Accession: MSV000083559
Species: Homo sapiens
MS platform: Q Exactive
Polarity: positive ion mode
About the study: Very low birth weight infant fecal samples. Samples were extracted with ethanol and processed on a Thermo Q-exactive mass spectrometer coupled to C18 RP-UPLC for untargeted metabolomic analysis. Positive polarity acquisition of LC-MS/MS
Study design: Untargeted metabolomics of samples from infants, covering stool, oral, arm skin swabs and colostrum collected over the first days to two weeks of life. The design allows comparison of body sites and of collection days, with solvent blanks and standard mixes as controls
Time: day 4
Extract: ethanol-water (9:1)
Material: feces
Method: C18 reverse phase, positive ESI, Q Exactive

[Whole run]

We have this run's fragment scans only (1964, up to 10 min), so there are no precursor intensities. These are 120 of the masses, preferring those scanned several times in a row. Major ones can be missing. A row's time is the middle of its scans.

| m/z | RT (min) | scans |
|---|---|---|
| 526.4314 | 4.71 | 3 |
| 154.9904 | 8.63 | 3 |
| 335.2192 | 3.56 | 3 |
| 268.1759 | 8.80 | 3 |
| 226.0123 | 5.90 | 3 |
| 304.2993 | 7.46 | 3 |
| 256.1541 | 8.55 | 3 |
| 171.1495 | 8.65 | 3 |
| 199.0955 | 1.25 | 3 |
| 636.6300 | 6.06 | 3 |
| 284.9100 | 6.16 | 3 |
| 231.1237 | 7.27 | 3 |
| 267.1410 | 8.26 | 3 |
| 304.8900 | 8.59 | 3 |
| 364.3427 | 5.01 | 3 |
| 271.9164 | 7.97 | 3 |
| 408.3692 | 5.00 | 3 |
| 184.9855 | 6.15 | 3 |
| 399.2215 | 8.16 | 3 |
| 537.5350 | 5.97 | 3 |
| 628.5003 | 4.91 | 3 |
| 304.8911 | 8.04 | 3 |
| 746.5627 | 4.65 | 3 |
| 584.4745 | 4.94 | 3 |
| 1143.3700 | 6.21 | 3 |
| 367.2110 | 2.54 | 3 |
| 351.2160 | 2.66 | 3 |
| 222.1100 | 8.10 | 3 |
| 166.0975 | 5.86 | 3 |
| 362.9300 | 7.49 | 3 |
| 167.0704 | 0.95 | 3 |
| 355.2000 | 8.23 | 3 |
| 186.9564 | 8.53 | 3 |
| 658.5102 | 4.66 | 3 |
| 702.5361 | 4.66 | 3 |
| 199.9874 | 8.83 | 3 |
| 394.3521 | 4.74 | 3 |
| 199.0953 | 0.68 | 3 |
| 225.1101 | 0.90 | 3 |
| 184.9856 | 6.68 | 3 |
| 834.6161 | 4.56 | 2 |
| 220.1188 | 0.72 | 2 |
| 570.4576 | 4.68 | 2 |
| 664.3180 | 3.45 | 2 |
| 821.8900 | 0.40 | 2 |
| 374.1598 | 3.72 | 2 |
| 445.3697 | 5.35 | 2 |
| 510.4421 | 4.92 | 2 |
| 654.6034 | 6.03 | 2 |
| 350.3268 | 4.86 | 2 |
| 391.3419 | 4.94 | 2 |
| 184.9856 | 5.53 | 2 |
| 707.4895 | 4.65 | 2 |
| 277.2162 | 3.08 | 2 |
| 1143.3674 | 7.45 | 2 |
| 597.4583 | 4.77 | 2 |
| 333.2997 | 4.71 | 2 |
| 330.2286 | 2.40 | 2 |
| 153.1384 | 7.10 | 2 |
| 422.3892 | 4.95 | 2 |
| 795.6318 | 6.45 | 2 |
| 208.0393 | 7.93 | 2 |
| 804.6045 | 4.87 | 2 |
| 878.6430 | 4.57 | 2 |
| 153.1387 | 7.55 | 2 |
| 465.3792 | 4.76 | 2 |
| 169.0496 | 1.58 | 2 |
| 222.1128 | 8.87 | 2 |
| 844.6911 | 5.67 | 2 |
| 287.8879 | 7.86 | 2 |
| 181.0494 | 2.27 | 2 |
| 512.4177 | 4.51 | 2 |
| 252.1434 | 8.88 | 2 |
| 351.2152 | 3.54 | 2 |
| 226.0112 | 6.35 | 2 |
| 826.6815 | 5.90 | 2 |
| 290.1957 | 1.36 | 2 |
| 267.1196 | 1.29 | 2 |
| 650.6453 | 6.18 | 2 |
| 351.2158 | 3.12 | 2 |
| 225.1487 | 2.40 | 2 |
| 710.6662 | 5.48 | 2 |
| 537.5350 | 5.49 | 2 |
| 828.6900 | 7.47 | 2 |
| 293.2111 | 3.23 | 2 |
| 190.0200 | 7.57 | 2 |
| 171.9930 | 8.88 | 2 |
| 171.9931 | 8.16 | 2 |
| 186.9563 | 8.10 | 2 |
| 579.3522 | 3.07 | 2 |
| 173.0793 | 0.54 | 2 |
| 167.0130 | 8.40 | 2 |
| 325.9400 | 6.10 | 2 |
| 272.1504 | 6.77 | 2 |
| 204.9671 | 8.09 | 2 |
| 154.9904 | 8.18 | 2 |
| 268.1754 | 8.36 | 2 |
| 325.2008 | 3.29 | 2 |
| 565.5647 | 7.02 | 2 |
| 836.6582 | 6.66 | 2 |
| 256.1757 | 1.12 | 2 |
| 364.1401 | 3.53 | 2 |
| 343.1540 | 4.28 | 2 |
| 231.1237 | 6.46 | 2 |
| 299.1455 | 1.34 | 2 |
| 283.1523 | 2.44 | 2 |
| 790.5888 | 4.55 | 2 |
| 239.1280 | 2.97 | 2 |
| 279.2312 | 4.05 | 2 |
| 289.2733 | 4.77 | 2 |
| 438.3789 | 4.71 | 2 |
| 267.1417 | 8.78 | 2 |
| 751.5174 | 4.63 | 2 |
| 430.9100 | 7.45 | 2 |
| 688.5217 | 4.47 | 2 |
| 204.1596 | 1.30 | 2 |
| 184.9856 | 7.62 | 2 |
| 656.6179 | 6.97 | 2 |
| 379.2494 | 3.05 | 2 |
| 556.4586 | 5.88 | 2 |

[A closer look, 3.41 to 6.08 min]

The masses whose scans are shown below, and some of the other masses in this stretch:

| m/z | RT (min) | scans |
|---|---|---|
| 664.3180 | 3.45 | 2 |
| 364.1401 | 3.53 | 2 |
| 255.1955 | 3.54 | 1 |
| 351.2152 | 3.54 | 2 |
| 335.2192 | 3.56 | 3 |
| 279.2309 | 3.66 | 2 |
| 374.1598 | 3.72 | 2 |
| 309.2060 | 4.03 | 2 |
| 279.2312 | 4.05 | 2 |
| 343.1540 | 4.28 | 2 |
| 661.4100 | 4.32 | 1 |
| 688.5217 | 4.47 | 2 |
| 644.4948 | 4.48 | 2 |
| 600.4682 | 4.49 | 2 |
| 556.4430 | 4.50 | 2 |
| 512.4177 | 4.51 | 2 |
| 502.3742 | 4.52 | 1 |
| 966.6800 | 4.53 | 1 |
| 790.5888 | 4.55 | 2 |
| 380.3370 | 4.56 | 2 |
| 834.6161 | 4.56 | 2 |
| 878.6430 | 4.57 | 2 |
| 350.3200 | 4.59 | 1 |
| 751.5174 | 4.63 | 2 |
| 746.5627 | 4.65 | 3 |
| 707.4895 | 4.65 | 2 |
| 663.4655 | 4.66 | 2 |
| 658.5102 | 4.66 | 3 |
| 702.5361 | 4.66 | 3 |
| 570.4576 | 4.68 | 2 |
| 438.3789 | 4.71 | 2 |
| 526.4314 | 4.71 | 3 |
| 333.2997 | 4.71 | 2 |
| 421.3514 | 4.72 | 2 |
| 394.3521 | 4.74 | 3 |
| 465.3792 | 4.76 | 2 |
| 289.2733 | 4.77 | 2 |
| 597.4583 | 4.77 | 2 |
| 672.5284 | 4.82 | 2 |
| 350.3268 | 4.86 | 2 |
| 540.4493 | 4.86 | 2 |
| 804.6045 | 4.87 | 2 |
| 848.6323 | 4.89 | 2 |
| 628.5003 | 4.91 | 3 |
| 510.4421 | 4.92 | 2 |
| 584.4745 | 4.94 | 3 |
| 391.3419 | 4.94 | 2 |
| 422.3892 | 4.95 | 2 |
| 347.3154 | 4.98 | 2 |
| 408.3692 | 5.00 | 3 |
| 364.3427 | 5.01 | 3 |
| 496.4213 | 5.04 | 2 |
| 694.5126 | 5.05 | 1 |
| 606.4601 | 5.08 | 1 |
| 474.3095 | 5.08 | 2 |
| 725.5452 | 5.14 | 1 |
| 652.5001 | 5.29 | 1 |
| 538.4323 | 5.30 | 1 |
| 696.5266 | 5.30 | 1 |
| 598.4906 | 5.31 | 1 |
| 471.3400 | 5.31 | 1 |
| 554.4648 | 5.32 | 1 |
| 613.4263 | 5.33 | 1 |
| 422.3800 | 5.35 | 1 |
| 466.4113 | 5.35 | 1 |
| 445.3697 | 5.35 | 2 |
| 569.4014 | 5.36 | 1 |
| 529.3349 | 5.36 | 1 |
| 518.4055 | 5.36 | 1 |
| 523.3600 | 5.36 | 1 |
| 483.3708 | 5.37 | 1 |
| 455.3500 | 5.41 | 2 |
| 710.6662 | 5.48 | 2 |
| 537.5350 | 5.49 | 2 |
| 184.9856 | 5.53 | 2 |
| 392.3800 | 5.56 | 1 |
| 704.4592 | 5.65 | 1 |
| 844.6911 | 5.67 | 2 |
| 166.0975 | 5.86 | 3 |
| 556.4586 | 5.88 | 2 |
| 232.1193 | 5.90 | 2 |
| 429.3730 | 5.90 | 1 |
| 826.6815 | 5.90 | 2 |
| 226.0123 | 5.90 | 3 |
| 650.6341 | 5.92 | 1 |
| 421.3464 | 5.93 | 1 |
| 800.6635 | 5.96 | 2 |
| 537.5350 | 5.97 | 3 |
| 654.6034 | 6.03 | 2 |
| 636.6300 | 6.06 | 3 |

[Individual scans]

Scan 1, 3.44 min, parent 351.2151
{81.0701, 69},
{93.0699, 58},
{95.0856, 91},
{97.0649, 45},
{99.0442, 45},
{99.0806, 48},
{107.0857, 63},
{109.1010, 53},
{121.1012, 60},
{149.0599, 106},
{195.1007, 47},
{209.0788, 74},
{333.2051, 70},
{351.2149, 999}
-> Ion formula C20H31O5+; adduct and structure open. A better scan would help confirm this. Estimated probability 0.96.
Fragment ions:
- 351.2149: precursor
- 333.2051: C20H29O4+ (loss of H2O)
- 195.1007: C11H15O3+
- 149.0599: C9H9O2+
- 121.1012: C9H13+
- 109.1010: C8H13+
- 107.0857: C8H11+
- 99.0806: C6H11O+
- 99.0442: C5H7O2+
- 97.0649: C6H9O+
- 95.0856: C7H11+
- 93.0699: C7H9+
- 81.0701: C6H9+

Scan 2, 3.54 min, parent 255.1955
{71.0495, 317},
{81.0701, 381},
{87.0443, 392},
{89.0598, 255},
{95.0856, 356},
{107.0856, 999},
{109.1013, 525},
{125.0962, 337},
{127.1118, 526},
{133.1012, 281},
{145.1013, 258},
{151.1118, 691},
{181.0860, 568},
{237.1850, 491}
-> C15H27O3+; most likely C15H26O3 as [M+H]+. No structure assigned. Estimated probability 0.93.
Fragment ions:
- 237.1850: C15H25O2+ (loss of H2O)
- 151.1118: C10H15O+
- 133.1012: C10H13+
- 127.1118: C8H15O+
- 125.0962: C8H13O+
- 109.1013: C8H13+
- 107.0856: C8H11+
- 95.0856: C7H11+
- 87.0443: C4H7O2+
- 81.0701: C6H9+
- 71.0495: C4H7O+

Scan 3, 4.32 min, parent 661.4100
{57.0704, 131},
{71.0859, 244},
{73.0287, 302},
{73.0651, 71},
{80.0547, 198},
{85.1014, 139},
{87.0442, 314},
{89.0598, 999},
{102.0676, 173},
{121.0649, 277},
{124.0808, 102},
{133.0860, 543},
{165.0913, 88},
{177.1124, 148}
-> Small ions: 89.0598 C4H9O2+, 87.0442 C4H7O2+, 85.1014 C6H13+, 73.0651 C4H9O+, 73.0287 C3H5O2+, 71.0859 C5H11+, 57.0704 C4H9+. Commonly read as 89.0598 (polyethylene glycol unit), though other structures fit. No confident formula. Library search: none.

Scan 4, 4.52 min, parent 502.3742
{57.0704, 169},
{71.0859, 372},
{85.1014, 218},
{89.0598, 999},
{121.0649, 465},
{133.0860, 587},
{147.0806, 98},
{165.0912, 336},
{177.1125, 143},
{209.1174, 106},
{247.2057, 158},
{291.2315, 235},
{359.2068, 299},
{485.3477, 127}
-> Ion formula C27H52NO7+; adduct and structure open. Estimated probability 1.00. Likely class: Benzene and substituted derivatives.
Fragment ions:
- 485.3477: C27H49O7+ (loss of NH3)
- 359.2068: C18H31O7+
- 247.2057: C17H27O+
- 209.1174: C12H17O3+
- 165.0912: C10H13O2+
- 147.0806: C10H11O+
- 121.0649: C8H9O+
- 85.1014: C6H13+
- 71.0859: C5H11+
- 57.0704: C4H9+

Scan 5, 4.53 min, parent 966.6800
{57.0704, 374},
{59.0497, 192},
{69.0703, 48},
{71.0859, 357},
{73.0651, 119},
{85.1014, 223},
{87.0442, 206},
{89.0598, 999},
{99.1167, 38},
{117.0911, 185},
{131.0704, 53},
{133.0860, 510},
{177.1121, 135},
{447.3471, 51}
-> Small ions: 89.0598 C4H9O2+, 87.0442 C4H7O2+, 85.1014 C6H13+, 73.0651 C4H9O+, 71.0859 C5H11+, 59.0497 C3H7O+, 57.0704 C4H9+. Commonly read as 89.0598 (polyethylene glycol unit), though other structures fit. No confident formula. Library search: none.

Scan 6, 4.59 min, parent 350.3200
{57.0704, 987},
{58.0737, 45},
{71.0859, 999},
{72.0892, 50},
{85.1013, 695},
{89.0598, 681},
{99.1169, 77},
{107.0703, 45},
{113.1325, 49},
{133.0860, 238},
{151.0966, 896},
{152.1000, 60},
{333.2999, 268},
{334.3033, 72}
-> Small ions: 99.1169 C7H15+, 89.0598 C4H9O2+, 85.1013 C6H13+, 71.0859 C5H11+, 57.0704 C4H9+. Commonly read as 89.0598 (polyethylene glycol unit), though other structures fit. No confident formula. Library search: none.

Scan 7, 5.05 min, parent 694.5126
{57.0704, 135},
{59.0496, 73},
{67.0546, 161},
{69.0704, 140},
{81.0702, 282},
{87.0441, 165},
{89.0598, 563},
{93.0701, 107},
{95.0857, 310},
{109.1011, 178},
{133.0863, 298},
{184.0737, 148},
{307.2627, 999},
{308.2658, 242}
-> Small ions: 133.0863 C6H13O3+, 109.1011 C8H13+, 95.0857 C7H11+, 93.0701 C7H9+, 89.0598 C4H9O2+, 87.0441 C4H7O2+, 81.0702 C6H9+, 69.0704 C5H9+, 67.0546 C5H7+, 59.0496 C3H7O+, 57.0704 C4H9+. Commonly read as 133.0863 (polyethylene glycol unit), 89.0598 (polyethylene glycol unit), though other structures fit. Tentative formulas, best first: C36H72NO11+, score 0.10. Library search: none.

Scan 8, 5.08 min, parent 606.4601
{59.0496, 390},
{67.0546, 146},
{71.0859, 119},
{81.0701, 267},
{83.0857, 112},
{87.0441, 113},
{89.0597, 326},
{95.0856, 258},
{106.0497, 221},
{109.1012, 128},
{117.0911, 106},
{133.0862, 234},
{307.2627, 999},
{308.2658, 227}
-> Ion formula C32H64NO9+; adduct and structure open. Estimated probability 0.95. Likely class: Fatty Acyls.
Fragment ions:
- 307.2627: C20H35O2+
- 117.0911: C6H13O2+
- 109.1012: C8H13+
- 95.0856: C7H11+
- 87.0441: C4H7O2+
- 83.0857: C6H11+
- 81.0701: C6H9+
- 71.0859: C5H11+
- 67.0546: C5H7+
- 59.0496: C3H7O+

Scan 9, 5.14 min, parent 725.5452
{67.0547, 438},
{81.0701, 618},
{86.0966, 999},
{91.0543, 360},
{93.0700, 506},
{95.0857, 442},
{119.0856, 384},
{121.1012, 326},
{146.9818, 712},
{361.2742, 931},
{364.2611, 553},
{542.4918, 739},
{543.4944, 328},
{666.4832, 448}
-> Small ions: 121.1012 C9H13+, 119.0856 C9H11+, 95.0857 C7H11+, 93.0700 C7H9+, 91.0543 C7H7+, 86.0966 C5H12N+, 81.0701 C6H9+, 67.0547 C5H7+. Commonly read as 91.0543 (benzyl or tropylium), 86.0966 (leucine or isoleucine immonium), though other structures fit. No confident formula. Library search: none.

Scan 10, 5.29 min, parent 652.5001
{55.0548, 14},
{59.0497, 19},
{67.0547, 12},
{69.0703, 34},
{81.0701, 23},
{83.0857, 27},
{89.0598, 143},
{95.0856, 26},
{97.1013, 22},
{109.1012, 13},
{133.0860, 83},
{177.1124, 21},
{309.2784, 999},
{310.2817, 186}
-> [M+NH4]+ of C34H66O10; a weak lead is CCCCCCCCC=CCCCCCCCC(=O)OCCOCCOCCOCCOCCOCCOCCOCCO or something close to it. Estimated probability 0.59. Likely class: Fatty Acyls.
Fragment ions:
- 309.2784: C20H37O2+

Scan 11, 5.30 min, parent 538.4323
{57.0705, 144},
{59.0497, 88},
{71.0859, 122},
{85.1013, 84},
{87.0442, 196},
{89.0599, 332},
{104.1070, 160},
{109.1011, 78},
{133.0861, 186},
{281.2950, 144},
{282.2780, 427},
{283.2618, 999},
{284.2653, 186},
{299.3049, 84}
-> Ion formula probably C28H60NO8+. Estimated probability 0.62.
Fragment ions:
- 283.2618: C18H35O2+
- 282.2780: C18H36NO+
- 109.1011: C8H13+
- 87.0442: C4H7O2+
- 85.1013: C6H13+
- 71.0859: C5H11+
- 59.0497: C3H7O+
- 57.0705: C4H9+

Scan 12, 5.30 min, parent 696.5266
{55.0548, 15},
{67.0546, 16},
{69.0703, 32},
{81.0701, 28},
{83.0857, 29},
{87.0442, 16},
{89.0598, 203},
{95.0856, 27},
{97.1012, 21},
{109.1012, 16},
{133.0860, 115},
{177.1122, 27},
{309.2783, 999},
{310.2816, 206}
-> [M+NH4]+ of C36H70O11; a weak lead is CCCCCCCCC=CCCCCCCCC(=O)OCCOCCOCCOCCOCCOCCOCCOCCOCCO or something close to it. Estimated probability 0.65. Likely class: Fatty Acyls.
Fragment ions:
- 309.2783: C20H37O2+
- 133.0860: C6H13O3+
- 89.0598: C4H9O2+

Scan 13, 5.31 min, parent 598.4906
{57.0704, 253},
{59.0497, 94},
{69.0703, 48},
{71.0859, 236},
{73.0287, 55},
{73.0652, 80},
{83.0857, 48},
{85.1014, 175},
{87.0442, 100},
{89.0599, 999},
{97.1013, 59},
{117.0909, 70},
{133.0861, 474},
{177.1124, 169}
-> [M+NH4]+ of C31H64O9; a weak lead is CCCCCCCCCCCCCCCOCCOCCOCCOCCOCCOCCOCCOCCO or something close to it. Estimated probability 0.63. Likely class: Organooxygen compounds.
Fragment ions:
- 117.0909: C6H13O2+
- 97.1013: C7H13+
- 87.0442: C4H7O2+
- 85.1014: C6H13+
- 83.0857: C6H11+
- 73.0652: C4H9O+
- 73.0287: C3H5O2+
- 71.0859: C5H11+
- 69.0703: C5H9+
- 59.0497: C3H7O+
- 57.0704: C4H9+

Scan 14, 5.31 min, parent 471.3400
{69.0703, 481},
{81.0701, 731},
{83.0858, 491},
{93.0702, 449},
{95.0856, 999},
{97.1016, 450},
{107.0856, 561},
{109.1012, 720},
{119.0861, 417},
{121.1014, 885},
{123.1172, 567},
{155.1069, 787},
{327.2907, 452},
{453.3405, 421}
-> Small ions: 155.1069 C9H15O2+, 123.1172 C9H15+, 121.1014 C9H13+, 119.0861 C9H11+, 109.1012 C8H13+, 107.0856 C8H11+, 97.1016 C7H13+, 95.0856 C7H11+, 93.0702 C7H9+, 83.0858 C6H11+, 81.0701 C6H9+, 69.0703 C5H9+. No confident formula. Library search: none.

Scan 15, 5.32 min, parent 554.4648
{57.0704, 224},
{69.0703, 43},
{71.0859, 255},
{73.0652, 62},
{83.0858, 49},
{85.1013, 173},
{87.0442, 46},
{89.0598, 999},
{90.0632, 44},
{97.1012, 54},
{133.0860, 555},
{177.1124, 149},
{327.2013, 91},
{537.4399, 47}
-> [M+NH4]+ of C29H60O8; a weak lead is CCCCCCCCCCCCCCCOCCOCCOCCOCCOCCOCCOCCO or something close to it. Estimated probability 0.65. Likely class: Organooxygen compounds.
Fragment ions:
- 327.2013: C14H31O8+
- 97.1012: C7H13+
- 87.0442: C4H7O2+
- 85.1013: C6H13+
- 83.0858: C6H11+
- 73.0652: C4H9O+
- 71.0859: C5H11+
- 69.0703: C5H9+
- 57.0704: C4H9+

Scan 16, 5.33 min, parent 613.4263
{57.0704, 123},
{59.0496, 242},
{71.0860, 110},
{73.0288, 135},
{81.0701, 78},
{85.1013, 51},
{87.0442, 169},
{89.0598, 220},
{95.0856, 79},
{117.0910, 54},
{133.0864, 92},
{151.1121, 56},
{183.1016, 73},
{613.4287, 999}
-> Small ions: 151.1121 C10H15O+, 133.0864 C6H13O3+, 95.0856 C7H11+, 89.0598 C4H9O2+, 87.0442 C4H7O2+, 85.1013 C6H13+, 81.0701 C6H9+, 73.0288 C3H5O2+, 71.0860 C5H11+, 59.0496 C3H7O+, 57.0704 C4H9+. Commonly read as 133.0864 (polyethylene glycol unit), 89.0598 (polyethylene glycol unit), though other structures fit. No confident formula. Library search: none.

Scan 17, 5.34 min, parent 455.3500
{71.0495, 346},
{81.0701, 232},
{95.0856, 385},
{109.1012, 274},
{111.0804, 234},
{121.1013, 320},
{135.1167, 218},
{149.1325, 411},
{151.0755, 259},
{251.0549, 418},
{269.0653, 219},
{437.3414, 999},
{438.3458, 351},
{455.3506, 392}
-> C30H47O3+; most likely C30H46O3 as [M+H]+. No structure assigned. Estimated probability 0.80.
Fragment ions:
- 455.3506: precursor
- 437.3414: C30H45O2+ (loss of H2O)
- 151.0755: C9H11O2+
- 149.1325: C11H17+
- 135.1167: C10H15+
- 121.1013: C9H13+
- 111.0804: C7H11O+
- 109.1012: C8H13+
- 95.0856: C7H11+
- 81.0701: C6H9+
- 71.0495: C4H7O+

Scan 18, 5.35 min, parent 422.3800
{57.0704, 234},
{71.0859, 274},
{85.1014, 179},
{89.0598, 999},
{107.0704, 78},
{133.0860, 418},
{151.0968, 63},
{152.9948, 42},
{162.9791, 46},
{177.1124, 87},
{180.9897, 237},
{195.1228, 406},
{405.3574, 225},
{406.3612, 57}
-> Small ions: 107.0704 C4H11O3+, 89.0598 C4H9O2+, 85.1014 C6H13+, 71.0859 C5H11+, 57.0704 C4H9+. Commonly read as 89.0598 (polyethylene glycol unit), though other structures fit. No confident formula. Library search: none.

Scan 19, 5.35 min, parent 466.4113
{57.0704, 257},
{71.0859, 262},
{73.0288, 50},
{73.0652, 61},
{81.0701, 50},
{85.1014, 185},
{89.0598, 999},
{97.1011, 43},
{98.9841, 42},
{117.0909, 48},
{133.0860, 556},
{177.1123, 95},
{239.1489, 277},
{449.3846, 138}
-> [M+NH4]+ of C25H52O6; a weak lead is CCCCCCCCCCCCCCCOCCOCCOCCOCCOCCO or something close to it. Estimated probability 0.54. Likely class: Organooxygen compounds.
Fragment ions:
- 449.3846: C25H53O6+ (loss of NH3)
- 239.1489: C10H23O6+
- 117.0909: C6H13O2+
- 97.1011: C7H13+
- 85.1014: C6H13+
- 81.0701: C6H9+
- 73.0652: C4H9O+
- 73.0288: C3H5O2+
- 71.0859: C5H11+
- 57.0704: C4H9+

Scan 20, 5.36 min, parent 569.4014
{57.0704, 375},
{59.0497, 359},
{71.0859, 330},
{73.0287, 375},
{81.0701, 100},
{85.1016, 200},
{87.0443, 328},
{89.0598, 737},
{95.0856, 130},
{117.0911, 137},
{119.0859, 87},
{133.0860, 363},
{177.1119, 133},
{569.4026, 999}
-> Ion formula probably C30H58NaO8+. This ion alone may not settle the call. Estimated probability 0.73.
Fragment ions:
- 569.4026: precursor
- 119.0859: C9H11+
- 117.0911: C6H13O2+
- 95.0856: C7H11+
- 87.0443: C4H7O2+
- 85.1016: C6H13+
- 81.0701: C6H9+
- 73.0287: C3H5O2+
- 71.0859: C5H11+
- 59.0497: C3H7O+
- 57.0704: C4H9+

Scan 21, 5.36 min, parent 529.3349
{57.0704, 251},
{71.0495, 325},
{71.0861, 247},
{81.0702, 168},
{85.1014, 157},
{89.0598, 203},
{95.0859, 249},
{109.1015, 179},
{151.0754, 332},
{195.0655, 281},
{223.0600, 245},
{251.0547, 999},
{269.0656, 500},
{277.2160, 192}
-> Small ions: 109.1015 C8H13+, 95.0859 C7H11+, 89.0598 C4H9O2+, 85.1014 C6H13+, 81.0702 C6H9+, 71.0861 C5H11+, 71.0495 C4H7O+, 57.0704 C4H9+. Commonly read as 89.0598 (polyethylene glycol unit), though other structures fit. No confident formula. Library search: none.

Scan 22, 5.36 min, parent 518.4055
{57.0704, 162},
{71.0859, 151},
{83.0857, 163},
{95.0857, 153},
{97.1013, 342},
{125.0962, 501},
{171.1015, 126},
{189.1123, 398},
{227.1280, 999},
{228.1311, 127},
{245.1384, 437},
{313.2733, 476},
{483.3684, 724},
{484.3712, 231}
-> Ion formula probably C28H56NO7+.
Fragment ions:
- 483.3684: C28H51O6+ (loss of H2O + NH3)
- 313.2733: C19H37O3+
- 245.1384: C12H21O5+
- 227.1280: C12H19O4+
- 189.1123: C9H17O4+
- 171.1015: C9H15O3+
- 125.0962: C8H13O+
- 97.1013: C7H13+
- 95.0857: C7H11+
- 83.0857: C6H11+
- 71.0859: C5H11+
- 57.0704: C4H9+

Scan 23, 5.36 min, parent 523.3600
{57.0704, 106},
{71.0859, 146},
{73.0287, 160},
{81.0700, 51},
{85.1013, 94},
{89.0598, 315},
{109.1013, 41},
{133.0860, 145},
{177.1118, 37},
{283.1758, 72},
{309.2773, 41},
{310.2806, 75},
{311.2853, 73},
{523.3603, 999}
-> Ion formula probably C28H52NaO7+.
Fragment ions:
- 523.3603: precursor
- 283.1758: C12H27O7+
- 109.1013: C8H13+
- 85.1013: C6H13+
- 81.0700: C6H9+
- 73.0287: C3H5O2+
- 71.0859: C5H11+
- 57.0704: C4H9+

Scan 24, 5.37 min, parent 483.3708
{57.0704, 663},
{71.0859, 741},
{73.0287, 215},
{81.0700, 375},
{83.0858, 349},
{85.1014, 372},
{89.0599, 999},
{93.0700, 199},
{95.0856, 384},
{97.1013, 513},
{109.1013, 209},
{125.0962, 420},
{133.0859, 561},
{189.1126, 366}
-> Ion formula probably C28H51O6+. May be an in-source fragment. Estimated probability 0.55.
Fragment ions:
- 189.1126: C9H17O4+
- 125.0962: C8H13O+
- 109.1013: C8H13+
- 97.1013: C7H13+
- 95.0856: C7H11+
- 93.0700: C7H9+
- 85.1014: C6H13+
- 83.0858: C6H11+
- 81.0700: C6H9+
- 73.0287: C3H5O2+
- 71.0859: C5H11+
- 57.0704: C4H9+

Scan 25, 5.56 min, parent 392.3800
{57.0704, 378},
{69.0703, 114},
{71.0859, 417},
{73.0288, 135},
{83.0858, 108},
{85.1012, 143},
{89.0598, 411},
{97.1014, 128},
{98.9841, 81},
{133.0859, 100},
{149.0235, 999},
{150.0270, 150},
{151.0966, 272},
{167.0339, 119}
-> Small ions: 97.1014 C7H13+, 89.0598 C4H9O2+, 85.1012 C6H13+, 83.0858 C6H11+, 73.0288 C3H5O2+, 71.0859 C5H11+, 69.0703 C5H9+, 57.0704 C4H9+. Commonly read as 89.0598 (polyethylene glycol unit), though other structures fit. No confident formula. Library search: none.

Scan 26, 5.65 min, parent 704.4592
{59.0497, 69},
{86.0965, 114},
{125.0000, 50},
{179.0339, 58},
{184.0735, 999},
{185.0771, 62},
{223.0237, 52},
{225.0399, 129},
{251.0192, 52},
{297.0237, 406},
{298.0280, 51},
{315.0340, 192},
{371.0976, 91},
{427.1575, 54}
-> Small ions: 86.0965 C5H12N+, 59.0497 C3H7O+. No confident formula. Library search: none.

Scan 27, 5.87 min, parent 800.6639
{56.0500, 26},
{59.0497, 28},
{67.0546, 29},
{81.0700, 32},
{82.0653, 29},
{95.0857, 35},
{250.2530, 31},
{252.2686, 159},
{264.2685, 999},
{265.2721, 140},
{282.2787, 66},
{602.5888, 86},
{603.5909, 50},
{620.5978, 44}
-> C46H90NO9+; most likely C46H89NO9 as [M+H]+. No structure assigned. Estimated probability 0.95.
Fragment ions:
- 620.5978: C40H78NO3+
- 602.5888: C40H76NO2+
- 282.2787: C18H36NO+
- 264.2685: C18H34N+
- 252.2686: C17H34N+

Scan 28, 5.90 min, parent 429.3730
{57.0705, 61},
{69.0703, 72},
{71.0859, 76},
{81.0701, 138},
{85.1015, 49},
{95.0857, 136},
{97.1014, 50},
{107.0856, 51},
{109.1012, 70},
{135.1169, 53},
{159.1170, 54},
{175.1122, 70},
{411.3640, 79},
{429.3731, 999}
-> C29H49O2+; most likely C29H48O2 as [M+H]+. No structure assigned. Estimated probability 0.97. Likely class: Steroids and steroid derivatives.
Fragment ions:
- 429.3731: precursor
- 411.3640: C29H47O+ (loss of H2O)
- 175.1122: C12H15O+
- 159.1170: C12H15+
- 135.1169: C10H15+
- 109.1012: C8H13+
- 107.0856: C8H11+
- 97.1014: C7H13+
- 95.0857: C7H11+
- 85.1015: C6H13+
- 81.0701: C6H9+
- 71.0859: C5H11+
- 69.0703: C5H9+
- 57.0705: C4H9+
Structure candidates for C29H48O2 [M+H]+, most likely first:
- CCC(CCC(C)C1CCC2C3C(=O)C=C4CC(O)CCC4(C)C3CCC12C)C(C)C: 46%
- Stigmastane-3,6-dione, CCC(CCC(C)C1CCC2C3CC(=O)C4CC(=O)CCC4(C)C3CCC12C)C(C)C: 8%
- CCC(CCC(C)C1CCC2C3C(C=O)=C4CC(O)CCC4(C)C3CCC12C)C(C)C: 4%
- CCC(CCC(C)C1CCC2C3C(=O)C(=O)C4CCCCC4(C)C3CCC12C)C(C)C: 3%
- none of these: 39%

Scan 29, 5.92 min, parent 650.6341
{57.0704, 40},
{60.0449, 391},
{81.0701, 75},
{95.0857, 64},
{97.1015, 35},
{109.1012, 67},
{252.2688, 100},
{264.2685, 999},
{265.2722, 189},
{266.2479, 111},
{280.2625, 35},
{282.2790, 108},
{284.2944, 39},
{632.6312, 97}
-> Small ions: 109.1012 C8H13+, 95.0857 C7H11+, 81.0701 C6H9+, 60.0449 C2H6NO+. No confident formula. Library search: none.

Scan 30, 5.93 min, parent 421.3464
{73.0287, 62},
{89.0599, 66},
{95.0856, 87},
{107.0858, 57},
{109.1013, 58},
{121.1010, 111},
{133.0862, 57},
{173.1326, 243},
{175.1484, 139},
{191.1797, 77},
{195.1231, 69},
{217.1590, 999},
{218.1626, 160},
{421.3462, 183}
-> Ion formula C30H45O+; adduct and structure open. Estimated probability 0.98.
Fragment ions:
- 421.3462: precursor
- 217.1590: C15H21O+
- 191.1797: C14H23+
- 175.1484: C13H19+
- 173.1326: C13H17+
- 121.1010: C9H13+
- 109.1013: C8H13+
- 107.0858: C8H11+
- 95.0856: C7H11+

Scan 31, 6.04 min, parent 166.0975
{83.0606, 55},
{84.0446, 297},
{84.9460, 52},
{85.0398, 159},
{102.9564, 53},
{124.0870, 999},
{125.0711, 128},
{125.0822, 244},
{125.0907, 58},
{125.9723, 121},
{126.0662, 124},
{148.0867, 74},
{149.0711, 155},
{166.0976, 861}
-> Ion formula C8H12N3O+; adduct and structure open. Estimated probability 1.00.
Fragment ions:
- 166.0976: precursor
- 149.0711: C8H9N2O+ (loss of NH3)
- 148.0867: C8H10N3+ (loss of H2O)
- 126.0662: C5H8N3O+ (loss of C3H4)
- 125.0711: C6H9N2O+ (loss of C2H3N)
- 124.0870: C6H10N3+ (loss of C2H2O)
- 85.0398: C3H5N2O+ (loss of C5H7N)
- 84.0446: C4H6NO+ (loss of C4H6N2)
- 83.0606: C4H7N2+ (loss of C4H5NO)

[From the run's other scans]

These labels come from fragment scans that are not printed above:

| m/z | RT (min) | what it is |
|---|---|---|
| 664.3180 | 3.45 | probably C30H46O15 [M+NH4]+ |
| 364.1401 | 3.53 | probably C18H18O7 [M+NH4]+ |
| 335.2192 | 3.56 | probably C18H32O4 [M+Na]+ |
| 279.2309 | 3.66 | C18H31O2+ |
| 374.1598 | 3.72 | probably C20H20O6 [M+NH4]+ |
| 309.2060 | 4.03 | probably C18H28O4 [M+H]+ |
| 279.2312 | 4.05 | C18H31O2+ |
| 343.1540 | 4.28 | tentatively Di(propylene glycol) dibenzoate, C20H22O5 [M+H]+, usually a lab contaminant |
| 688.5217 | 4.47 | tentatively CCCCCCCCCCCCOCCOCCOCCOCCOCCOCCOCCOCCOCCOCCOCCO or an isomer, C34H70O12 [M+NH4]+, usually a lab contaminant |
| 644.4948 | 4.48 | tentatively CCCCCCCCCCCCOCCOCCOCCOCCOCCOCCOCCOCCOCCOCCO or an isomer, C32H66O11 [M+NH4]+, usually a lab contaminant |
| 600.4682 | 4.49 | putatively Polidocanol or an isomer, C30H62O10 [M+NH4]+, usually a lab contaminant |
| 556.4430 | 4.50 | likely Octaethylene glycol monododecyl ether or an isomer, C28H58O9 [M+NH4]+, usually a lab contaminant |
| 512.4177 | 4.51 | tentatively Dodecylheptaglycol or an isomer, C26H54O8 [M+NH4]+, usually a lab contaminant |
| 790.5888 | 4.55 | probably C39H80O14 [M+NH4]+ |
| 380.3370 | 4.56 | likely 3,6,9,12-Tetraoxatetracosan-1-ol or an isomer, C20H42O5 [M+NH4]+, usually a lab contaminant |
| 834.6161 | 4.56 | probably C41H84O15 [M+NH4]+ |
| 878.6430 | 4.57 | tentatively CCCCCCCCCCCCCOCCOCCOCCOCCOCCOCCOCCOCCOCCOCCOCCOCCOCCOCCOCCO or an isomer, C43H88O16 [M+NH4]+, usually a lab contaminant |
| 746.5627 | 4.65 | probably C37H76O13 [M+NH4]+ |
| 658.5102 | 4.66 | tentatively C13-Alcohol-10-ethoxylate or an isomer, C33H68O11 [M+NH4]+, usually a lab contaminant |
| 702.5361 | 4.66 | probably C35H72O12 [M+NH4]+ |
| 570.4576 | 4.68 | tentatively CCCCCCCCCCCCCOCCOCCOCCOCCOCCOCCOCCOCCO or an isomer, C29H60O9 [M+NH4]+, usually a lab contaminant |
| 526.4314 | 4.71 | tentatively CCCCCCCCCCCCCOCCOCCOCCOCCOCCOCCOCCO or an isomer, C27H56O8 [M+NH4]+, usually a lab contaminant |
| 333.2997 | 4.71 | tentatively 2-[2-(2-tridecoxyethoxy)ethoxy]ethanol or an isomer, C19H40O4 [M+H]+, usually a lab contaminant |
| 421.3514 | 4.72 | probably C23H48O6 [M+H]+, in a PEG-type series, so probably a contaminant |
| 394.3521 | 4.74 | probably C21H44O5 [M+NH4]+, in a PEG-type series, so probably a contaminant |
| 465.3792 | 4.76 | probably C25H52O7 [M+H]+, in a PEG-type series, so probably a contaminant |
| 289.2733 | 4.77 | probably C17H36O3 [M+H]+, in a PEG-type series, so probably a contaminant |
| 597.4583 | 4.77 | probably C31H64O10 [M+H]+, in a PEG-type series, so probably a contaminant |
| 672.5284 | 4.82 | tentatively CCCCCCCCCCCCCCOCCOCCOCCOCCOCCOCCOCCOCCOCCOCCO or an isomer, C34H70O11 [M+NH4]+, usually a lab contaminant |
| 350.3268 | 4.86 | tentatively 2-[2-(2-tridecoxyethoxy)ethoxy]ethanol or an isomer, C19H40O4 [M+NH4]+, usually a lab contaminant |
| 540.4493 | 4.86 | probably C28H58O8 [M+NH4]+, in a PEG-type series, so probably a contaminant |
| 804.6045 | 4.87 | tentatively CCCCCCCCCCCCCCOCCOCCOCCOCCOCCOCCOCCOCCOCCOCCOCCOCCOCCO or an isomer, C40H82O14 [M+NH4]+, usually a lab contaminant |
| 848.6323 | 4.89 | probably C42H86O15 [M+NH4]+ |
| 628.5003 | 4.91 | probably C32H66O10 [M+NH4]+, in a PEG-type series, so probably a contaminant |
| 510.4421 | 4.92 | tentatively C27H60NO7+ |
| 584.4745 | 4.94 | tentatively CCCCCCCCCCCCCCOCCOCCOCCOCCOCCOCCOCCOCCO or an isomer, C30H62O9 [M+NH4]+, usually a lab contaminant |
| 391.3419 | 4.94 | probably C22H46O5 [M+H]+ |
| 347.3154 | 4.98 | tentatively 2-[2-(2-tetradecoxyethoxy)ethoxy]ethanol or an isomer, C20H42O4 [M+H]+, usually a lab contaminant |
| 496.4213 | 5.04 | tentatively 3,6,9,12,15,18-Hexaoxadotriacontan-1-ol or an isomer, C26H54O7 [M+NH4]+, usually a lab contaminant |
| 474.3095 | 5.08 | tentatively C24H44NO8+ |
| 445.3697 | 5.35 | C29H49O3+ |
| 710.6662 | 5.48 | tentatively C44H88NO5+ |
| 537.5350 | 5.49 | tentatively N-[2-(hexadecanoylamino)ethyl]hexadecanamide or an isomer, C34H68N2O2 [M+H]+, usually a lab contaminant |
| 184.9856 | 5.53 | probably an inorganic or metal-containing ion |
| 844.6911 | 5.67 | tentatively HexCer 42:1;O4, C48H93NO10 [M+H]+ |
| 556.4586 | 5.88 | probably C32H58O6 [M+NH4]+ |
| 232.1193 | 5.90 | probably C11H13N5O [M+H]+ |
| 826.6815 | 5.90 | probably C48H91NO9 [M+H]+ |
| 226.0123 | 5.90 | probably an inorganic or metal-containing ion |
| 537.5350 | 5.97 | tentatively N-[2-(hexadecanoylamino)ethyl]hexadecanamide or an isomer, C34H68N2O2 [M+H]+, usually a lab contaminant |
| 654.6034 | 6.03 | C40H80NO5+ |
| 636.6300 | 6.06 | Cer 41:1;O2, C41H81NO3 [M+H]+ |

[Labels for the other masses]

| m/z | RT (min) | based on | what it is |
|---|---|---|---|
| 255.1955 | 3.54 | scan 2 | probably C15H26O3 [M+H]+ |
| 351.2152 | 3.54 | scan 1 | probably C20H31O5+ |
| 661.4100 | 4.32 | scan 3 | unknown |
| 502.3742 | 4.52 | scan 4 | C27H52NO7+, in a PEG-type series, so probably a contaminant |
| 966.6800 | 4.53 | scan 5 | unknown |
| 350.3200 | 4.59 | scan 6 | unknown |
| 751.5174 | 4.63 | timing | probably [M+Na]+ of the molecule that gives 746.5627 (C37H76O13) |
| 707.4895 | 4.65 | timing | probably [M+Na]+ of the molecule that gives 702.5361 (C35H72O12) |
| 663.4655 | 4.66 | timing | probably [M+Na]+ of the molecule that gives 658.5102 (tentatively C13-Alcohol-10-ethoxylate or an isomer), usually a lab contaminant |
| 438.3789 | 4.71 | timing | probably [M+NH4]+ of the molecule that gives 421.3514 (C23H48O6), in a PEG-type series, so probably a contaminant |
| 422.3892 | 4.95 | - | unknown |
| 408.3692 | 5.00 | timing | probably [M+NH4]+ of the molecule that gives 391.3419 (C22H46O5) |
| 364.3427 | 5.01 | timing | probably [M+NH4]+ of the molecule that gives 347.3154 (tentatively 2-[2-(2-tetradecoxyethoxy)ethoxy]ethanol or an isomer), usually a lab contaminant |
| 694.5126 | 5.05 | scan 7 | unknown |
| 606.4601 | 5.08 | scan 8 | C32H64NO9+ |
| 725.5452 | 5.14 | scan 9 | unknown |
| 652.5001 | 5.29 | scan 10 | tentatively CCCCCCCCC=CCCCCCCCC(=O)OCCOCCOCCOCCOCCOCCOCCOCCO or an isomer, C34H66O10 [M+NH4]+, usually a lab contaminant |
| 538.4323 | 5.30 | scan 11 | tentatively C28H60NO8+ |
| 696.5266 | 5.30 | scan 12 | tentatively CCCCCCCCC=CCCCCCCCC(=O)OCCOCCOCCOCCOCCOCCOCCOCCOCCO or an isomer, C36H70O11 [M+NH4]+, usually a lab contaminant |
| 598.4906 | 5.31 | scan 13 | tentatively CCCCCCCCCCCCCCCOCCOCCOCCOCCOCCOCCOCCOCCO or an isomer, C31H64O9 [M+NH4]+, usually a lab contaminant |
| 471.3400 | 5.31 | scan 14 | unknown |
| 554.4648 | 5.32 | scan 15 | tentatively CCCCCCCCCCCCCCCOCCOCCOCCOCCOCCOCCOCCO or an isomer, C29H60O8 [M+NH4]+, usually a lab contaminant |
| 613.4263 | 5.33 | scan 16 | unknown |
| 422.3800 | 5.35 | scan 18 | unknown |
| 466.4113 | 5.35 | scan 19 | tentatively CCCCCCCCCCCCCCCOCCOCCOCCOCCOCCO or an isomer, C25H52O6 [M+NH4]+, usually a lab contaminant |
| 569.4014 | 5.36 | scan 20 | tentatively C30H58NaO8+ |
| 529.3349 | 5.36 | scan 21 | unknown |
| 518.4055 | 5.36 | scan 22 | tentatively C28H56NO7+ |
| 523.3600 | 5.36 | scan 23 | tentatively C28H52NaO7+ |
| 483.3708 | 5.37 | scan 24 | tentatively C28H51O6+ |
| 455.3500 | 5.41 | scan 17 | probably C30H46O3 [M+H]+ |
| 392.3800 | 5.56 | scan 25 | unknown |
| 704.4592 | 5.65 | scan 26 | unknown |
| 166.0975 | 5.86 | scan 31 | C8H12N3O+ |
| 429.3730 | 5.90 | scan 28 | probably C29H48O2 [M+H]+ |
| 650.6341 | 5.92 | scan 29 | unknown |
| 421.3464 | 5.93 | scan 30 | C30H45O+ |
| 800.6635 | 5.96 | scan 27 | probably C46H89NO9 [M+H]+ |

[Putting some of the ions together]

- At 4.65 min, 2 masses probably come from one molecule, C37H76O13: 746.5627 [M+NH4]+ and 751.5174 [M+Na]+.
- At 4.66 min, 2 masses probably come from one molecule, tentatively C13-Alcohol-10-ethoxylate or an isomer (C33H68O11), usually a lab contaminant: 658.5102 [M+NH4]+ and 663.4655 [M+Na]+.
- At 4.66 min, 2 masses probably come from one molecule, C35H72O12: 702.5361 [M+NH4]+ and 707.4895 [M+Na]+.
- At 4.72 min, 2 masses probably come from one molecule, C23H48O6, in a PEG-type series, so probably a contaminant: 421.3514 [M+H]+ and 438.3789 [M+NH4]+.
- At 4.94 min, 2 masses probably come from one molecule, C22H46O5: 391.3419 [M+H]+ and 408.3692 [M+NH4]+.
- At 4.98 min, 2 masses probably come from one molecule, tentatively 2-[2-(2-tetradecoxyethoxy)ethoxy]ethanol or an isomer (C20H42O4), usually a lab contaminant: 347.3154 [M+H]+ and 364.3427 [M+NH4]+.